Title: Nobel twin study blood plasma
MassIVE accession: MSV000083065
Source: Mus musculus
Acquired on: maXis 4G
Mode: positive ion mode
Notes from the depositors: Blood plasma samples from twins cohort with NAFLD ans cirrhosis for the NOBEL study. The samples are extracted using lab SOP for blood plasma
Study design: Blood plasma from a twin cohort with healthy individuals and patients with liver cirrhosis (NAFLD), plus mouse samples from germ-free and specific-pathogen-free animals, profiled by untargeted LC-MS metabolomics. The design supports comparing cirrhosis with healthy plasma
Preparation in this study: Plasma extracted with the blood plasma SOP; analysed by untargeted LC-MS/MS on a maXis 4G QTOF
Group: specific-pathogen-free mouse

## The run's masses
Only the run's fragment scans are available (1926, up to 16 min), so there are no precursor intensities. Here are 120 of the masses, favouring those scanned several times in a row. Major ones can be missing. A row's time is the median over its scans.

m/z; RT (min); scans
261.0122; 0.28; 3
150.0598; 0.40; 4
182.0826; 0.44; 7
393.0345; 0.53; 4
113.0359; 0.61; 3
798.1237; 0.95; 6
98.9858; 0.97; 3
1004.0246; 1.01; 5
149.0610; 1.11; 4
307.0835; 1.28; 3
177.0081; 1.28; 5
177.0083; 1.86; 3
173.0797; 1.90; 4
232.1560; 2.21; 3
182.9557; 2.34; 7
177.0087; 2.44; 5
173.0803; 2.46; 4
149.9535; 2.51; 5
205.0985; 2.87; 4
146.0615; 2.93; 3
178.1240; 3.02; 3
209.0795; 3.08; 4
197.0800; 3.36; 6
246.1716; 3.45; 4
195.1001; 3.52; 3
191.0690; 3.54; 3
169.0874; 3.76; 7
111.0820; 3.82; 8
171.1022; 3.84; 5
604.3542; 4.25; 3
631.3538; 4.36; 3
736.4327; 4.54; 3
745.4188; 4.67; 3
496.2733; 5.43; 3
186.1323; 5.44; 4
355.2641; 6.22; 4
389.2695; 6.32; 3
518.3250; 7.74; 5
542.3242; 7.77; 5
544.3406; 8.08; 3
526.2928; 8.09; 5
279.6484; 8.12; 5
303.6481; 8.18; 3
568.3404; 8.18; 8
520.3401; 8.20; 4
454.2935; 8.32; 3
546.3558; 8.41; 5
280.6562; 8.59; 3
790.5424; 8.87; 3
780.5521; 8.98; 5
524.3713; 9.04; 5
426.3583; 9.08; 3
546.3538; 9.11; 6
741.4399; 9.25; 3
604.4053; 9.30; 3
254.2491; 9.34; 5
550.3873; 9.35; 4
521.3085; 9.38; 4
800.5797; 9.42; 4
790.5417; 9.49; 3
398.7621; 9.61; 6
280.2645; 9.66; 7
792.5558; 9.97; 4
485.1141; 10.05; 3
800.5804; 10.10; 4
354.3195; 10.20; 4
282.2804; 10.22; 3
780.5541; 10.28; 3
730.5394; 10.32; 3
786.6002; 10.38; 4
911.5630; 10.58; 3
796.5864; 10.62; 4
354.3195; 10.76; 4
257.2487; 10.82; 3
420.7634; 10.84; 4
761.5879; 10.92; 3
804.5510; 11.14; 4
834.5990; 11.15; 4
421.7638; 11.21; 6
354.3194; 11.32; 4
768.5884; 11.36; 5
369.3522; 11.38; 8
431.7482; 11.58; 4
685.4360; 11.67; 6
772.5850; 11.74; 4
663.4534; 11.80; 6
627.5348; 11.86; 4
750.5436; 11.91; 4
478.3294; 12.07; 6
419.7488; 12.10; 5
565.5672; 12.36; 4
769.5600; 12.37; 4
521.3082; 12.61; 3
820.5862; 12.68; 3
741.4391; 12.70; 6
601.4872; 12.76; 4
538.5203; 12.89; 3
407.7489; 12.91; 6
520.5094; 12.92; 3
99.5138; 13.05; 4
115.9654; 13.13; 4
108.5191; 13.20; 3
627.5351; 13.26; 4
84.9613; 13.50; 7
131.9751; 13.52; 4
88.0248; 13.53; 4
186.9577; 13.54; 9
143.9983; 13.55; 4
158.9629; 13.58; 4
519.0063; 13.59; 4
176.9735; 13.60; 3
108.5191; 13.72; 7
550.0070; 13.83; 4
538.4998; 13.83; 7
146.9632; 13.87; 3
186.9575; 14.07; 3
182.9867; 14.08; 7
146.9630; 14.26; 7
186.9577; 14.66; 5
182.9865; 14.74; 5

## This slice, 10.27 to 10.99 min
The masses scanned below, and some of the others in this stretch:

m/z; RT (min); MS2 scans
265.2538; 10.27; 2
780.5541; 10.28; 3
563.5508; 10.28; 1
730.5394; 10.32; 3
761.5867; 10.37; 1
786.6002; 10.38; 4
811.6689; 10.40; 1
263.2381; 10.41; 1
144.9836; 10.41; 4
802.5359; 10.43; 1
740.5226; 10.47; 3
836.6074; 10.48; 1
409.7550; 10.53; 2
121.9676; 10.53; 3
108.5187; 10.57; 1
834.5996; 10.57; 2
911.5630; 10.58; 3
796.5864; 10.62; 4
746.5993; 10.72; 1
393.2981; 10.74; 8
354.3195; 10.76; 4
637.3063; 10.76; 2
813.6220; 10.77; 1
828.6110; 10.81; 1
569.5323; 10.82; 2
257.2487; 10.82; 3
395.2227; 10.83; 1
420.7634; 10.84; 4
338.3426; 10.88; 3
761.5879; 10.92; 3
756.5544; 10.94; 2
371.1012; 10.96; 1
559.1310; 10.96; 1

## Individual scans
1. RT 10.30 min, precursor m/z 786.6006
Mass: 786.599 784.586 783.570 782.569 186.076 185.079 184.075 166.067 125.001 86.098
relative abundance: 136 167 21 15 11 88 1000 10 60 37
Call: Fragments are those of a phosphatidylcholine. Mass fits PC 36:2, C44H84NO8P, as [M+H]+. Sum composition; the individual chains are not resolved.
Assigned peaks:
786.599 precursor
184.075 C5H15NO4P+
125.001 C2H6O4P+

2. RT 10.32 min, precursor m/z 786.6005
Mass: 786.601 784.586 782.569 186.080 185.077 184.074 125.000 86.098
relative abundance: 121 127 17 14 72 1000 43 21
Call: Lipid: PC 36:2 (C44H84NO8P, [M+H]+). Only the total of carbons and double bonds is known.
Assigned peaks:
786.601 precursor
184.074 C5H15NO4P+
125.000 C2H6O4P+

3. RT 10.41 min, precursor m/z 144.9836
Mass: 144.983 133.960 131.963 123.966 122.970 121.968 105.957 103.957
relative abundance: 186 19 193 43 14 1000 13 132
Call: Tentative composition C5H2N2NaS+. The call may need more than this one scan. Much of the strong signal is not assigned to this ion.

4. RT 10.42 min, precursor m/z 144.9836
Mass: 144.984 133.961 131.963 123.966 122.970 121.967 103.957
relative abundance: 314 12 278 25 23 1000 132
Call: Tentative composition C5H2N2NaS+. The call may need more than this one scan. Much of the strong signal is not assigned to this ion.

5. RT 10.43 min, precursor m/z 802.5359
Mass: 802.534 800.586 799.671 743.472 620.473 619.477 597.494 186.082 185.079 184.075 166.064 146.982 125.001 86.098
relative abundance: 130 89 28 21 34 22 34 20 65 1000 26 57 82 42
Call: Tentative composition C44H78NNaO8P+. Confidence 0.87. Likely class: Glycerophospholipids.
Assigned peaks:
802.534 precursor
86.098 C5H12N+

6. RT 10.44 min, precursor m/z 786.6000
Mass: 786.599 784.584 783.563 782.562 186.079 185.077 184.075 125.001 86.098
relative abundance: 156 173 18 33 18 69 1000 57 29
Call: [M+H]+ of PC 36:2, C44H84NO8P (rule-based lipid annotation).
Assigned peaks:
786.599 precursor
184.075 C5H15NO4P+
125.001 C2H6O4P+

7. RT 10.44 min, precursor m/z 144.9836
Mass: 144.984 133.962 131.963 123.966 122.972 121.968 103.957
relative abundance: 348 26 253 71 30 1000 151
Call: Tentative composition C5H2N2NaS+. The call may need more than this one scan. Much of the strong signal is not assigned to this ion.

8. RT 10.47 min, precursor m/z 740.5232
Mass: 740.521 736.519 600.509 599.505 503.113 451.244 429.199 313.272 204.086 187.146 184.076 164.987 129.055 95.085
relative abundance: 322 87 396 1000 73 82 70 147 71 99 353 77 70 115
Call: Ion formula C41H75NO8P+; adduct and structure open. Confidence 1.00. Likely class: Glycerophospholipids.
Assigned peaks:
740.521 precursor
599.505 C39H67O4+
184.076 C5H15NO4P+
95.085 C7H11+

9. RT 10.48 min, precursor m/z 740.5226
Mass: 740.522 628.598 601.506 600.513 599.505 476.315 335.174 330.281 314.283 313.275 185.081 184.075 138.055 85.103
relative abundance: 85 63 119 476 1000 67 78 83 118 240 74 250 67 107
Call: Ion formula C41H75NO8P+; adduct and structure open. Confidence 1.00. Likely class: Glycerophospholipids.
Assigned peaks:
740.522 precursor
600.513 C35H71NO4P+
599.505 C39H67O4+
476.315 C24H47NO6P+
330.281 C22H36NO+
313.275 C19H37O3+
184.075 C5H15NO4P+

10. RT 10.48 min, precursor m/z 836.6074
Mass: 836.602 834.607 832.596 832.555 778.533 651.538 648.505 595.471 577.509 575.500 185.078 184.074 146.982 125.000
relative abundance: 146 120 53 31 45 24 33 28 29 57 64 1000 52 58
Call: Probably PC 40:6, C48H84NO8P, as [M+H]+. The selected precursor is its M+2 isotope peak. Confidence 0.71.

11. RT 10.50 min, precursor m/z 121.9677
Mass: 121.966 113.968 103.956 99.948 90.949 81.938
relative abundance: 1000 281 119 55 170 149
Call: Likely inorganic or metal-containing ion. Confidence 0.65.

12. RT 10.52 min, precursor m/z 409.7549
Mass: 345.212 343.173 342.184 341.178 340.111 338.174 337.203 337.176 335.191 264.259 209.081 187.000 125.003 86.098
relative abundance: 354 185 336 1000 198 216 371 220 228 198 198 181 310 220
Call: Not annotated.

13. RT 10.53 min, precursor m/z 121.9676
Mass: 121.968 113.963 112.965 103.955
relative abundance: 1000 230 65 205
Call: Likely inorganic or metal-containing ion. This scan alone may not settle the call. Confidence 0.75.

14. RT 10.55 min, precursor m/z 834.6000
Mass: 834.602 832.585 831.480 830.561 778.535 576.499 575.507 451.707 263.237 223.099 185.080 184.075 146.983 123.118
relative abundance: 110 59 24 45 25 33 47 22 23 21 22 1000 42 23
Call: Probably PC 40:6, C48H84NO8P, as [M+H]+. Confidence 0.82.
Assigned peaks:
834.602 precursor
575.507 C37H67O4+
184.075 C5H15NO4P+

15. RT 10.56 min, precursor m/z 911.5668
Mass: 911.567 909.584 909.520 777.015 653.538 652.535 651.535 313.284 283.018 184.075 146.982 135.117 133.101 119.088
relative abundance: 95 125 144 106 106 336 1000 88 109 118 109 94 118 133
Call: Probably PI 40:6, C49H83O13P, as [M+H]+. Confidence 0.74.
Assigned peaks:
911.567 precursor
652.535 C39H72O7+•
283.018 C15H8O4P+
133.101 C10H13+

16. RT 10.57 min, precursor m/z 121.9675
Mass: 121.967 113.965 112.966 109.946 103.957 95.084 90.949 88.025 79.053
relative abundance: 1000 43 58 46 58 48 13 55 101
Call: Likely inorganic or metal-containing ion. This scan alone may not settle the call. Confidence 0.77.

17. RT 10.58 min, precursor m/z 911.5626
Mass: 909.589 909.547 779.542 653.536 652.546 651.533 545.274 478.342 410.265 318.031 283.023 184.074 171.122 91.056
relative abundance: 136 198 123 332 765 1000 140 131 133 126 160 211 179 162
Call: Probably PI 40:6, C49H83O13P, as [M+H]+. Confidence 0.74.
Assigned peaks:
779.542 C48H76O6P+
545.274 C23H46O12P+
410.265 C30H34O+•
318.031 C15H11O6P+•
283.023 C8H12O9P+
91.056 C7H7+

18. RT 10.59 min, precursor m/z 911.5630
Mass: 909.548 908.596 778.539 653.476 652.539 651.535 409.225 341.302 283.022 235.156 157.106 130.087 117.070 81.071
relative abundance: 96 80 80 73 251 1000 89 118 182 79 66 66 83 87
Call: A weak lead: PI 40:6, C49H83O13P, [M+H]+. Confidence 0.58.
Assigned peaks:
653.476 C41H66O4P+
409.225 C22H33O7+
283.022 C8H12O9P+
235.156 C11H23O5+
81.071 C6H9+

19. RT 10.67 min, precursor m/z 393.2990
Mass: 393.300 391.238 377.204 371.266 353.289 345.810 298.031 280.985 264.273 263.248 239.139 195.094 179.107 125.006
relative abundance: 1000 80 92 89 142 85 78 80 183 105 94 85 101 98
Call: Tentative composition C22H42NaO4+. This ion alone may not settle the call.

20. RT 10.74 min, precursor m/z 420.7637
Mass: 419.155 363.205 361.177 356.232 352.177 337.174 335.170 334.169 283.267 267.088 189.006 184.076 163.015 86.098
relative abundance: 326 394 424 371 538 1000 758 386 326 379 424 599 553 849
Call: No annotation.

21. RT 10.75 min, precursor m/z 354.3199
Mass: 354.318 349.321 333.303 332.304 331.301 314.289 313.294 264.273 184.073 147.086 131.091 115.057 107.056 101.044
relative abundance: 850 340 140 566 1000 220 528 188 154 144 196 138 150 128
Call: Unassigned.

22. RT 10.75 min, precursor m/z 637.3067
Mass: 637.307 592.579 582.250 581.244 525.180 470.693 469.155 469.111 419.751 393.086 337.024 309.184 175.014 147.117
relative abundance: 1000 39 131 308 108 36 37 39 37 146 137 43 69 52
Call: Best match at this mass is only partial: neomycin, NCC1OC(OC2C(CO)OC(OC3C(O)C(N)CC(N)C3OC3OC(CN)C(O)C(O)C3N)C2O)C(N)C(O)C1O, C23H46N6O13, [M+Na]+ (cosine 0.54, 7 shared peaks).

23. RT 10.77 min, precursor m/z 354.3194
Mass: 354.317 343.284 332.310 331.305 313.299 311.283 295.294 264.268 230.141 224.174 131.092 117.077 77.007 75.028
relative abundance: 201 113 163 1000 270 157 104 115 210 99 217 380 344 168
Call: Unknown.

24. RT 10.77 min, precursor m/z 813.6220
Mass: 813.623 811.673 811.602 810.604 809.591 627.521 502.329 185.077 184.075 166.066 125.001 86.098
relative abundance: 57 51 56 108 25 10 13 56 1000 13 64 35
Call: Probably PC 38:3, C46H86NO8P, as [M+H]+. The selected precursor is its M+1 isotope peak. Confidence 0.90.

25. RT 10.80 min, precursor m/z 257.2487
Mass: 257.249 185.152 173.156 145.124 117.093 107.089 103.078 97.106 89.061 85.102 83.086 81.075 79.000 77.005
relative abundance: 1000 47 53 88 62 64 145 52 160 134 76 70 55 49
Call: Ion formula C16H33O2+; adduct and structure open.

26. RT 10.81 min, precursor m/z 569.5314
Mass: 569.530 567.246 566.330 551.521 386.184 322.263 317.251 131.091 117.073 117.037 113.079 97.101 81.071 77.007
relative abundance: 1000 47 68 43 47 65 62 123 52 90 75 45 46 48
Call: No confident match or formula.

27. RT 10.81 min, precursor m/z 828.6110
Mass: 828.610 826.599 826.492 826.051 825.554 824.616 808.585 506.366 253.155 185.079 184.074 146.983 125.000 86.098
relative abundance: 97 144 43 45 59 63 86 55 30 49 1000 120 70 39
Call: Ion C46H87NO9P+, likely [M+H]+ of C46H86NO9P; structure open. Confidence 0.74. Likely class: Glycerophospholipids.
Assigned peaks:
828.610 precursor
506.366 C26H53NO6P+
184.074 C5H15NO4P+
125.000 C2H6O4P+

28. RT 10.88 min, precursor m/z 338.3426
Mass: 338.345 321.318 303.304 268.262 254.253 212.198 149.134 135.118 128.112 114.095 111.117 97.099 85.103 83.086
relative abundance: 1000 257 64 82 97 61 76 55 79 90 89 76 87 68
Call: Ion formula C22H44NO+; adduct and structure open.

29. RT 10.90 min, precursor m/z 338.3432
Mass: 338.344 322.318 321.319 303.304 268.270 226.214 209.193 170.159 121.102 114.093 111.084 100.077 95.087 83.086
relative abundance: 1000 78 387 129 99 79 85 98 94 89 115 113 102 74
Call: Probably FA 22:1 amide, C22H43NO, as [M+H]+.

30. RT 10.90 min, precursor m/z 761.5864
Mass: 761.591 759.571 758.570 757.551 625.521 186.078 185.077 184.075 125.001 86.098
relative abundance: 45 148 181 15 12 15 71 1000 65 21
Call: Probably PC 34:1, C42H82NO8P, as [M+H]+. The selected precursor is its M+1 isotope peak. Confidence 0.87.

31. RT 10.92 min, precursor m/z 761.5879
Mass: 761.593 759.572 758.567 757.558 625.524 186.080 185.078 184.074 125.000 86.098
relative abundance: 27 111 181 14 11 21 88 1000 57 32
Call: A weak lead: PC 34:1, C42H82NO8P, [M+H]+. The selected precursor is its M+1 isotope peak. Confidence 0.70.

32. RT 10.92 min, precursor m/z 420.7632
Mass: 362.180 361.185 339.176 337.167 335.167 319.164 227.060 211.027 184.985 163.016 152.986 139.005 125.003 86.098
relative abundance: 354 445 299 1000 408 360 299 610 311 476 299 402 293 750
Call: Unassigned.

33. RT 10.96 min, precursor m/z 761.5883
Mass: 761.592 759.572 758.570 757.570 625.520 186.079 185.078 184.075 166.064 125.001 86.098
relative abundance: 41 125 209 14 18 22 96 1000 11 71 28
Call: A weak lead: PC 34:1, C42H82NO8P, [M+H]+. The selected precursor is its M+1 isotope peak. Confidence 0.68.

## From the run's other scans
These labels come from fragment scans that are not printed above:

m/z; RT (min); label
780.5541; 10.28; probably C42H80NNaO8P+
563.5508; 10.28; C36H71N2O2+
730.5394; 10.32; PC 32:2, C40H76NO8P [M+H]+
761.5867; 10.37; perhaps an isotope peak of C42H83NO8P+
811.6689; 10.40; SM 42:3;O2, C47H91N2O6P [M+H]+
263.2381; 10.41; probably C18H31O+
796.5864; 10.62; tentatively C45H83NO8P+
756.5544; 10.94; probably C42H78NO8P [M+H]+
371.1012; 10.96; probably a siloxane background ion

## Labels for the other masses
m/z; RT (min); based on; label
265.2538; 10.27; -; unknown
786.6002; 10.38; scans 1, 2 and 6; PC 36:2, C44H84NO8P [M+H]+
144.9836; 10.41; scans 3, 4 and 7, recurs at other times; tentatively C5H2N2NaS+ (the spectrum may be mixed) (perhaps background, or a peak's tail)
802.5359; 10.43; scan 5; tentatively C44H78NNaO8P+
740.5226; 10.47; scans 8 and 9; C41H75NO8P+
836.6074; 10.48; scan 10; perhaps an isotope peak of C48H85NO8P+
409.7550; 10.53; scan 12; unknown
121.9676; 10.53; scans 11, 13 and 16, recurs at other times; probably an inorganic or metal-containing ion (perhaps background, or a peak's tail)
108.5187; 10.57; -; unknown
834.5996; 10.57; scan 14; likely PC 40:6, C48H84NO8P [M+H]+
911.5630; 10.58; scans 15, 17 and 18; likely PI 40:6, C49H83O13P [M+H]+
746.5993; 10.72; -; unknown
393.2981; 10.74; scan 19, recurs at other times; tentatively C22H42NaO4+ (perhaps background, or a peak's tail)
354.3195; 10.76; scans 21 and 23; unknown
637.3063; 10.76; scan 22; unknown
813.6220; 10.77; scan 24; perhaps an isotope peak of C46H87NO8P+
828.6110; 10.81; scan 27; probably C46H86NO9P [M+H]+
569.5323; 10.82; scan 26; unknown
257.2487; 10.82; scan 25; probably C16H33O2+
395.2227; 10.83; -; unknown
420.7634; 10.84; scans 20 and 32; unknown
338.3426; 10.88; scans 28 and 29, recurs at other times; likely FA 22:1 amide, C22H43NO [M+H]+, usually a lab contaminant (perhaps background, or a peak's tail)
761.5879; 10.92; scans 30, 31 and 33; perhaps an isotope peak of C42H83NO8P+
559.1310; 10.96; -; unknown